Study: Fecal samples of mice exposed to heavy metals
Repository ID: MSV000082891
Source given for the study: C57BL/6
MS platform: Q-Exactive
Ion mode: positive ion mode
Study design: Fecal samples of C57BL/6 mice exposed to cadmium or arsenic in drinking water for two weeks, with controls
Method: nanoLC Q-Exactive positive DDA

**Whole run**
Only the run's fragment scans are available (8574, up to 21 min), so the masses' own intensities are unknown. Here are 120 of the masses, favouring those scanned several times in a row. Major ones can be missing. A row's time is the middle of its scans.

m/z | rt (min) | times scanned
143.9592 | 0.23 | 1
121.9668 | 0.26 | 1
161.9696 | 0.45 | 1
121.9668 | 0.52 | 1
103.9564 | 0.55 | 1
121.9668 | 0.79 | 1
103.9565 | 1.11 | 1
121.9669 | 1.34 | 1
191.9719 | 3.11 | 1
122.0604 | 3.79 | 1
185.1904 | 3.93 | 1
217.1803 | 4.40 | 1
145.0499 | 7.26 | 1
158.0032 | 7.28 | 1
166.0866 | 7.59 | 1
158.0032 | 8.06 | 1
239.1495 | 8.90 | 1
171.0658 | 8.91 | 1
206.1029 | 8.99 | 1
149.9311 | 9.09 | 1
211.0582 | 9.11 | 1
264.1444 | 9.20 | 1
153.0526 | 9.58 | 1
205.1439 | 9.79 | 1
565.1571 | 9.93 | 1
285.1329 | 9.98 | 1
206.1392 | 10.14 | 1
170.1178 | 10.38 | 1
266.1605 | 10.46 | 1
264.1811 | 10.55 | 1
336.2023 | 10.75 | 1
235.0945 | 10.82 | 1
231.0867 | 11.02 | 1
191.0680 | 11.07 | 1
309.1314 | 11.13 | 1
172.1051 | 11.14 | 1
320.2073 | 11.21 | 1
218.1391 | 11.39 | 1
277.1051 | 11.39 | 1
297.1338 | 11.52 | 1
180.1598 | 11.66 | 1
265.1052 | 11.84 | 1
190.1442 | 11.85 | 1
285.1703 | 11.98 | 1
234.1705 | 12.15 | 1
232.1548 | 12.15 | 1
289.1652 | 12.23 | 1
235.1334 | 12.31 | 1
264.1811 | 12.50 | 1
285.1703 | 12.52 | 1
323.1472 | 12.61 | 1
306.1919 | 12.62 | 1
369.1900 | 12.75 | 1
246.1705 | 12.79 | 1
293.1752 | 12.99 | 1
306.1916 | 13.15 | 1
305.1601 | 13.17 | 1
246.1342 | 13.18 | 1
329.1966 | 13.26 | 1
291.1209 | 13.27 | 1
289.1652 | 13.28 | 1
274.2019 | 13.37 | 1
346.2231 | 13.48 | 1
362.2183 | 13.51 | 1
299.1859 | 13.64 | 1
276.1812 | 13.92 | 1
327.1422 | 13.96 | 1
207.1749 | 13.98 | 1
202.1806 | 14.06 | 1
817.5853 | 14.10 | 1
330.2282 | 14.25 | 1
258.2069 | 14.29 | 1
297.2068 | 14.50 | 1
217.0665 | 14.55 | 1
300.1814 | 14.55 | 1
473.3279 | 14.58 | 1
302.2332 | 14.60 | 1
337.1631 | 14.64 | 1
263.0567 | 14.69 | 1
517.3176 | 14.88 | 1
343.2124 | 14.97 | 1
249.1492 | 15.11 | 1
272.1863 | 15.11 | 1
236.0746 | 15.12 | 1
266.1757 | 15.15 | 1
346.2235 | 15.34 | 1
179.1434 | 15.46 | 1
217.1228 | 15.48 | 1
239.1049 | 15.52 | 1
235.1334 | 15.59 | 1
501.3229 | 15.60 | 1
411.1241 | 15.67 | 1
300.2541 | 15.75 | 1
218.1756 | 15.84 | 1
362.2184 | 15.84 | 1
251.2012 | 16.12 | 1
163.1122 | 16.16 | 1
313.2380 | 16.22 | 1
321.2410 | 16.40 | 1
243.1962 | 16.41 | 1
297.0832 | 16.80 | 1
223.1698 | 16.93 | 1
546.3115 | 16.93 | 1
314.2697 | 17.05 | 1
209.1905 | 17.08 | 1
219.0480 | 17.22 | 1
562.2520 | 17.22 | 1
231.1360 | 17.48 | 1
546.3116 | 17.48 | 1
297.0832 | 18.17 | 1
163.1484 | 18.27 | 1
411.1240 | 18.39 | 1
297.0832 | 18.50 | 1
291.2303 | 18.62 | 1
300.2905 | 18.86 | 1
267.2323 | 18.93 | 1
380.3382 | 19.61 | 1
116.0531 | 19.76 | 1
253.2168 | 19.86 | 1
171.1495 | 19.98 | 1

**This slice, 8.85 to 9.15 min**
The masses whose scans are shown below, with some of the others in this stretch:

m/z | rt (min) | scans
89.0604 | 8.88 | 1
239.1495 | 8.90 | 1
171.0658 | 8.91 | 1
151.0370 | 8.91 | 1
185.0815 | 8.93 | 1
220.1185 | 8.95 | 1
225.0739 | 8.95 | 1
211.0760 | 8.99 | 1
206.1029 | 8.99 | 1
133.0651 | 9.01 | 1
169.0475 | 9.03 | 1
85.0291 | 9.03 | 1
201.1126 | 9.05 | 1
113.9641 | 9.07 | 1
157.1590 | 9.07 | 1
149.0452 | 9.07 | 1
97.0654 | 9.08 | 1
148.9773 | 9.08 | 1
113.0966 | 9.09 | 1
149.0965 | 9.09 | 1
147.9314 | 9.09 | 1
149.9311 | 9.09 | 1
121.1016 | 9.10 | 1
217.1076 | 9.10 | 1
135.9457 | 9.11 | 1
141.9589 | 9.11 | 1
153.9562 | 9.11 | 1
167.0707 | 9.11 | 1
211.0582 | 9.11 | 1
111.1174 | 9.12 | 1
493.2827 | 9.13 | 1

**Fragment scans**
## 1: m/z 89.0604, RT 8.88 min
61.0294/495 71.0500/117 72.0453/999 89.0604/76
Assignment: Ion C4H9O2+, likely [M+H]+ of C4H8O2; structure open. Much of the strong signal is not assigned to this ion.

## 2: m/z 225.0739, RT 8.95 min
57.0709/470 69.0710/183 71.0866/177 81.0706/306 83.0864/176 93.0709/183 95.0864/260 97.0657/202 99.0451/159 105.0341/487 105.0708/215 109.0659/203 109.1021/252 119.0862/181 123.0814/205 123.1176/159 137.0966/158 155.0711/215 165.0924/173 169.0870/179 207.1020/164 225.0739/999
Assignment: Ion C9H14NaO5+, likely [M+Na]+ of C9H14O5; structure open.
Peak assignments:
- 57.0709 C4H9+ loss of C5H5NaO5
- 69.0710 C5H9+ loss of C4H5NaO5
- 71.0866 C5H11+ loss of C4H3NaO5
- 81.0706 C6H9+ loss of C3H5NaO5
- 83.0864 C6H11+ loss of C3H3NaO5
- 93.0709 C7H9+ loss of C2H5NaO5
- 95.0864 C7H11+ loss of C2H3NaO5
- 97.0657 C6H9O+ loss of C3H5NaO4
- 99.0451 C5H7O2+ loss of C4H7NaO3
- 105.0341 C7H5O+
- 105.0708 C8H9+
- 109.0659 C7H9O+ loss of C2H5NaO4
- 123.0814 C8H11O+ loss of CH3NaO4
- 155.0711 C8H11O3+ loss of CH3NaO2
- 225.0739 C9H14NaO5+ (precursor)

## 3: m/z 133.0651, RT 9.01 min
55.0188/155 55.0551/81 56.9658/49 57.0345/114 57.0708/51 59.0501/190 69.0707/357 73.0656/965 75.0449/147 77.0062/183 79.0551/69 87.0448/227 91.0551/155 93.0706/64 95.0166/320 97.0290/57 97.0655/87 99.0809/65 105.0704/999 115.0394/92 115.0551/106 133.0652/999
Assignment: Composition C9H9O+; not identified further.

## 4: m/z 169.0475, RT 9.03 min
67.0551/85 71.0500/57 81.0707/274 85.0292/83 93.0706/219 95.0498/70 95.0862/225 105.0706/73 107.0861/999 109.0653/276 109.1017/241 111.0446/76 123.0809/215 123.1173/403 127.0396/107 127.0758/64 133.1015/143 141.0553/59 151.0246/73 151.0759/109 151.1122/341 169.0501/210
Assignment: Composition C6H10NaO4+; not identified further. Another ion of the same compound would help confirm this. Much of the strong signal is not assigned to this ion.

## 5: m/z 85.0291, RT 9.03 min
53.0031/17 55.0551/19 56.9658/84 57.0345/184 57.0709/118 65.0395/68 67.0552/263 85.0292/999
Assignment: Ion C4H5O2+, likely [M+H]+ of C4H4O2; structure open.

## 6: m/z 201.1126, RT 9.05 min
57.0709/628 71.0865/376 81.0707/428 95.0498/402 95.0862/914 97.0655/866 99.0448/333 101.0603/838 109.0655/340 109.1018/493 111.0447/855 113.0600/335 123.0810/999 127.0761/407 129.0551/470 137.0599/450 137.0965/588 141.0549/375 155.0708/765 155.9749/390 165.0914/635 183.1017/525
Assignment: Composition C10H17O4+; not identified further.
Peak assignments:
- 57.0709 C4H9+ loss of C6H8O4
- 71.0865 C5H11+ loss of C5H6O4
- 81.0707 C6H9+ loss of C4H8O4
- 95.0498 C6H7O+ loss of C4H10O3
- 95.0862 C7H11+ loss of C3H6O4
- 97.0655 C6H9O+ loss of C4H8O3
- 99.0448 C5H7O2+ loss of C5H10O2
- 101.0603 C5H9O2+ loss of C5H8O2
- 109.0655 C7H9O+ loss of C3H8O3
- 109.1018 C8H13+ loss of C2H4O4
- 111.0447 C6H7O2+ loss of C4H10O2
- 113.0600 C6H9O2+ loss of C4H8O2
- 123.0810 C8H11O+ loss of C2H6O3
- 127.0761 C7H11O2+ loss of C3H6O2
- 129.0551 C6H9O3+ loss of C4H8O
- 137.0599 C8H9O2+
- 137.0965 C9H13O+ loss of CH2O2 + H2O
- 141.0549 C7H9O3+ loss of C3H8O
- 155.0708 C8H11O3+ loss of C2H6O
- 165.0914 C10H13O2+ loss of 2 H2O
- 183.1017 C10H15O3+ loss of H2O

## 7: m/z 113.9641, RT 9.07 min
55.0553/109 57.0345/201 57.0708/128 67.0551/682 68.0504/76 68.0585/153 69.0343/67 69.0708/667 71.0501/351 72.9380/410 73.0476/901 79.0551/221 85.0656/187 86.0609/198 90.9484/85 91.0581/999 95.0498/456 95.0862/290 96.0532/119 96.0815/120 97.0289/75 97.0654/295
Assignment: No formula scored well. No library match.

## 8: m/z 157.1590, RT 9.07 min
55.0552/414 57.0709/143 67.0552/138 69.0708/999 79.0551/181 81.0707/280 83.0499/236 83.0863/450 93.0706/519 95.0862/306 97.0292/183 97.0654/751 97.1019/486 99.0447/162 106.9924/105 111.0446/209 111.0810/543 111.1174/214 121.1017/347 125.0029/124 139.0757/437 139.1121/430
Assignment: Ion C10H21O+, likely [M+H]+ of C10H20O; structure open.

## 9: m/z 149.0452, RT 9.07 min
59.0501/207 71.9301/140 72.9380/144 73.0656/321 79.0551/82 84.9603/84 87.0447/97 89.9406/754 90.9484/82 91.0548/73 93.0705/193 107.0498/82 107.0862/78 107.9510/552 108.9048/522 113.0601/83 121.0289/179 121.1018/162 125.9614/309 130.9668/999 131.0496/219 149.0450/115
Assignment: Small ions: 87.0447 C4H7O2+, 79.0551 C6H7+, 73.0656 C4H9O+, 59.0501 C3H7O+. No formula scored well. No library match.

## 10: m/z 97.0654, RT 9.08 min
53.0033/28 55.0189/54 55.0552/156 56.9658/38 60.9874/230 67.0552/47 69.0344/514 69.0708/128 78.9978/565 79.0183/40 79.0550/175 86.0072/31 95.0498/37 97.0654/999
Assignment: Composition C6H9O+; not identified further. Possibly formed in the source.
Peak assignments:
- 53.0033 C3HO+ loss of C3H8
- 55.0189 C3H3O+ loss of C3H6
- 55.0552 C4H7+ loss of C2H2O
- 67.0552 C5H7+ loss of CH2O
- 69.0344 C4H5O+ loss of C2H4
- 69.0708 C5H9+ loss of CO
- 79.0550 C6H7+ loss of H2O
- 97.0654 C6H9O+ (precursor)

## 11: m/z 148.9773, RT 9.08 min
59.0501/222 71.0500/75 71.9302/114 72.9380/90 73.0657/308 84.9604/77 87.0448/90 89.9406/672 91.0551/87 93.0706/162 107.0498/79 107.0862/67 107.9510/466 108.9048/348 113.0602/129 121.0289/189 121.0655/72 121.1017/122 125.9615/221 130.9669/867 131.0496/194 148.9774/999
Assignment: Reads as iron adduct ion (FeC2H7NO3+).

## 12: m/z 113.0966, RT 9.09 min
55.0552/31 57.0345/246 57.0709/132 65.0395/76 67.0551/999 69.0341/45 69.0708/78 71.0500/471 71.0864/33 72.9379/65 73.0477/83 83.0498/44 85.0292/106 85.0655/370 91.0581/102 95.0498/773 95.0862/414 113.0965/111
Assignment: Ion C7H13O+, likely [M+H]+ of C7H12O; structure open.
Candidates for C7H12O [M+H]+, with the chance of each:
- 4-Heptenal, CCC=CCCC=O: 0.08
- 1-Hepten-3-one, C=CC(=O)CCCC: 0.04
- 3-ethylpenta-1,4-dien-3-ol, C=CC(O)(C=C)CC: 0.04
- 1,6-Heptadien-4-ol, C=CCC(O)CC=C: 0.03
- other: 0.81
Peak assignments:
- 57.0345 C3H5O+ loss of C4H8
- 57.0709 C4H9+ loss of C3H4O
- 65.0395 C5H5+
- 67.0551 C5H7+ loss of C2H6O
- 69.0341 C4H5O+ loss of C3H8
- 69.0708 C5H9+ loss of C2H4O
- 71.0500 C4H7O+ loss of C3H6
- 83.0498 C5H7O+ loss of C2H6
- 85.0655 C5H9O+ loss of C2H4
- 95.0862 C7H11+ loss of H2O
- 113.0965 C7H13O+ (precursor)

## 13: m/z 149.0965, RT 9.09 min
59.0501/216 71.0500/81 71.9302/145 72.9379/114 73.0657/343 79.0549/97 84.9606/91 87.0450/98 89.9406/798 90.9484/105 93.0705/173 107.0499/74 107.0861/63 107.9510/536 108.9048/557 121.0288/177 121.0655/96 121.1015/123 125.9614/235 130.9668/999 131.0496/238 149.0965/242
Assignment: Composition C10H13O+; not identified further. Another ion of the same compound would help confirm this.

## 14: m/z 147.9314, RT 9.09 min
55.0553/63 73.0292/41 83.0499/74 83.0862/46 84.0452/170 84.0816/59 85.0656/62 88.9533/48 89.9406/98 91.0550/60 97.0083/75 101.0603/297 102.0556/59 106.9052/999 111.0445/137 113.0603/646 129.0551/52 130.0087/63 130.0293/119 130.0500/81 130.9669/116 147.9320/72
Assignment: No formula scored well. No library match.

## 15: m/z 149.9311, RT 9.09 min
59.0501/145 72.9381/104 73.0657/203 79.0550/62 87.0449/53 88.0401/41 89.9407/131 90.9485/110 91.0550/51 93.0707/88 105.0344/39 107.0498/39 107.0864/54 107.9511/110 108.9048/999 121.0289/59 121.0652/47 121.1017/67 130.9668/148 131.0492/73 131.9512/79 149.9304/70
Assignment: Reads as inorganic or metal-containing ion.

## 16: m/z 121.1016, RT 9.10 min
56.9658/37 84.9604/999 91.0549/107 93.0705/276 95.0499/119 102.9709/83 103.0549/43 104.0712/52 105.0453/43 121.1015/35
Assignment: Composition C9H13+; not identified further. Another ion of the same compound would help confirm this. Much of the strong signal is not assigned to this ion.

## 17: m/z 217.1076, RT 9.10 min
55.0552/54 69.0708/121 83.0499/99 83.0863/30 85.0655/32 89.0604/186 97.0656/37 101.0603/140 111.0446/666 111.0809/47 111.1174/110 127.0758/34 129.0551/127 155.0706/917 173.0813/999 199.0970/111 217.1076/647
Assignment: [M+H]+ of C10H16O5; best candidate, uncertain: Lactone G (AA-DEG), O=C1CCCCC(=O)OCCOCCO1.
Candidates for C10H16O5 [M+H]+, with the chance of each:
- Lactone G (AA-DEG), O=C1CCCCC(=O)OCCOCCO1: 0.61
- other: 0.39
Peak assignments:
- 55.0552 C4H7+ loss of C6H10O5
- 69.0708 C5H9+ loss of C5H8O5
- 83.0499 C5H7O+ loss of C5H10O4
- 89.0604 C4H9O2+ loss of C6H8O3
- 101.0603 C5H9O2+ loss of C5H8O3
- 111.0446 C6H7O2+ loss of C4H10O3
- 111.0809 C7H11O+ loss of C3H6O4
- 111.1174 C8H15+ loss of C2H2O5
- 129.0551 C6H9O3+ loss of C4H8O2
- 155.0706 C8H11O3+ loss of C2H6O2
- 173.0813 C8H13O4+ loss of C2H4O
- 199.0970 C10H15O4+ loss of H2O
- 217.1076 C10H17O5+ (precursor)

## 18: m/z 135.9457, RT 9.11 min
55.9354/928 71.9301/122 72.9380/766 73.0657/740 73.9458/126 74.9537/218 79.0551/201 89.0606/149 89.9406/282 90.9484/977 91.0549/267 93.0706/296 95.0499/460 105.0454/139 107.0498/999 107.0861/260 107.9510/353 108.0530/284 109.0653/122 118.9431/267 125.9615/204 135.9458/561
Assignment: Reads as inorganic or metal-containing ion.

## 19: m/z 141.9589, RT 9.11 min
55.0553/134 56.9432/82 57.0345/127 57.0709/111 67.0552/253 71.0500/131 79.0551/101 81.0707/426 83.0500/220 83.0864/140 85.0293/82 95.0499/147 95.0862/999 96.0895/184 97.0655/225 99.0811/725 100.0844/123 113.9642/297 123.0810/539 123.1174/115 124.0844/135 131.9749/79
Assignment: Reads as iron adduct ion (FeC3H4NO2+). A better scan would help confirm this.

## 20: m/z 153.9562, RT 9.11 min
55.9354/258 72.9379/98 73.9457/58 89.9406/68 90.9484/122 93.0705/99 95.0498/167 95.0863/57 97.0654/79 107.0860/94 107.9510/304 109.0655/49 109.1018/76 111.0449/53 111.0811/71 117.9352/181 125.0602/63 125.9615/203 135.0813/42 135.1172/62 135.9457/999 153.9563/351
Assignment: Reads as iron adduct ion (FeC2H5NO2Na+).

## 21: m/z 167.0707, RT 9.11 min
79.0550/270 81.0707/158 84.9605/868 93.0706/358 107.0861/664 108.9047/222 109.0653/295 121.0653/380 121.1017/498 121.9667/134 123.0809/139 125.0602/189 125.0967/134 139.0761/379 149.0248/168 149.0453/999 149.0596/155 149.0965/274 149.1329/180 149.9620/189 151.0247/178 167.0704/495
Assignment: Ion C9H11O3+, likely [M+H]+ of C9H10O3; structure open.

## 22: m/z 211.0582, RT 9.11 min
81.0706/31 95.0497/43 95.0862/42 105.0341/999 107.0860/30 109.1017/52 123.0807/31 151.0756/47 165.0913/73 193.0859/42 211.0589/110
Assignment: Best ion formula, uncertain: C8H12NaO5+. Another ion of the same compound would help confirm this.
Peak assignments:
- 95.0497 C6H7O+ loss of C2H5NaO4
- 105.0341 C7H5O+
- 211.0589 C8H12NaO5+ (precursor)

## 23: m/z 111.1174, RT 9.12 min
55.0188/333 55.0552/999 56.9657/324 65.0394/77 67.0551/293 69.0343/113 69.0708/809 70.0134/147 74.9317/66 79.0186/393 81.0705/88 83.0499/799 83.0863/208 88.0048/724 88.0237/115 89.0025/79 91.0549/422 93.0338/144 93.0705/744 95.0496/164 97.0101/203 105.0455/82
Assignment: Composition C8H15+; not identified further.

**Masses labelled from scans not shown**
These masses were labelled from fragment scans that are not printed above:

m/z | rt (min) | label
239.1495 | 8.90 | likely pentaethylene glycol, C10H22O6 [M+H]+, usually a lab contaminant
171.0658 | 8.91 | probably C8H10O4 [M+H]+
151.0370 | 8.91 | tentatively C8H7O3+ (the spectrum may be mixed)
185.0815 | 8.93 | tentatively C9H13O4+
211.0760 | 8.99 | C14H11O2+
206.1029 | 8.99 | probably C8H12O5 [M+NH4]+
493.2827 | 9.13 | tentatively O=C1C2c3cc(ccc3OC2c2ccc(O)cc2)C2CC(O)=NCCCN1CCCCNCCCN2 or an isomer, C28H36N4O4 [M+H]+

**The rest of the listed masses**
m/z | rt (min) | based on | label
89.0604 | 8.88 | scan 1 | probably C4H8O2 [M+H]+ (the spectrum may be mixed)
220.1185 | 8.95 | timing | probably [M+NH4]+ of the molecule that gives 225.0739 (C9H14O5)
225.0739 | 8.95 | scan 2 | probably C9H14O5 [M+Na]+
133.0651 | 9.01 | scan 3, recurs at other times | probably C9H9O+ (perhaps background, or a peak's tail)
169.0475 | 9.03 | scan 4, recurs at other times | probably C6H10NaO4+ (the spectrum may be mixed) (perhaps background, or a peak's tail)
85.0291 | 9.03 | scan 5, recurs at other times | probably C4H4O2 [M+H]+ (perhaps background, or a peak's tail)
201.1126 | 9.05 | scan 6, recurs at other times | C10H17O4+ (perhaps background, or a peak's tail)
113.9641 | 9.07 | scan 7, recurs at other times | no label (perhaps background, or a peak's tail)
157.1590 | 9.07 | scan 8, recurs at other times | probably C10H20O [M+H]+ (perhaps background, or a peak's tail)
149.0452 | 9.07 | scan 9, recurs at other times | no label (perhaps background, or a peak's tail)
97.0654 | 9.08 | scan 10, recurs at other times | C6H9O+ (perhaps background, or a peak's tail)
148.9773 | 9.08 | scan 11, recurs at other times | probably an iron adduct ion (perhaps background, or a peak's tail)
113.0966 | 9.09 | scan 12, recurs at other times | probably C7H12O [M+H]+ (perhaps background, or a peak's tail)
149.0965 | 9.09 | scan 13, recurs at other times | probably C10H13O+ (perhaps background, or a peak's tail)
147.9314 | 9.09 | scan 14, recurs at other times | no label (perhaps background, or a peak's tail)
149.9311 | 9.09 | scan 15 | probably an inorganic or metal-containing ion
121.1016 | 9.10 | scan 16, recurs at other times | probably C9H13+ (the spectrum may be mixed) (perhaps background, or a peak's tail)
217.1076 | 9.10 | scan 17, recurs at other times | tentatively Lactone G (AA-DEG), C10H16O5 [M+H]+, usually a lab contaminant (perhaps background, or a peak's tail)
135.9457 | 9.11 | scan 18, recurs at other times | probably an inorganic or metal-containing ion (perhaps background, or a peak's tail)
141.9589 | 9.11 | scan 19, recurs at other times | probably an iron adduct ion (perhaps background, or a peak's tail)
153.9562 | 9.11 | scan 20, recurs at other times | probably an iron adduct ion (perhaps background, or a peak's tail)
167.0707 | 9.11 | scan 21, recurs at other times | probably C9H10O3 [M+H]+ (perhaps background, or a peak's tail)
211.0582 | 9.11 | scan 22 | tentatively C8H12NaO5+
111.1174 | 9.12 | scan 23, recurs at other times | probably C8H15+ (perhaps background, or a peak's tail)

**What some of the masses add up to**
- At 8.95 min, 2 masses probably come from one molecule, C9H14O5: 225.0739 [M+Na]+ and 220.1185 [M+NH4]+.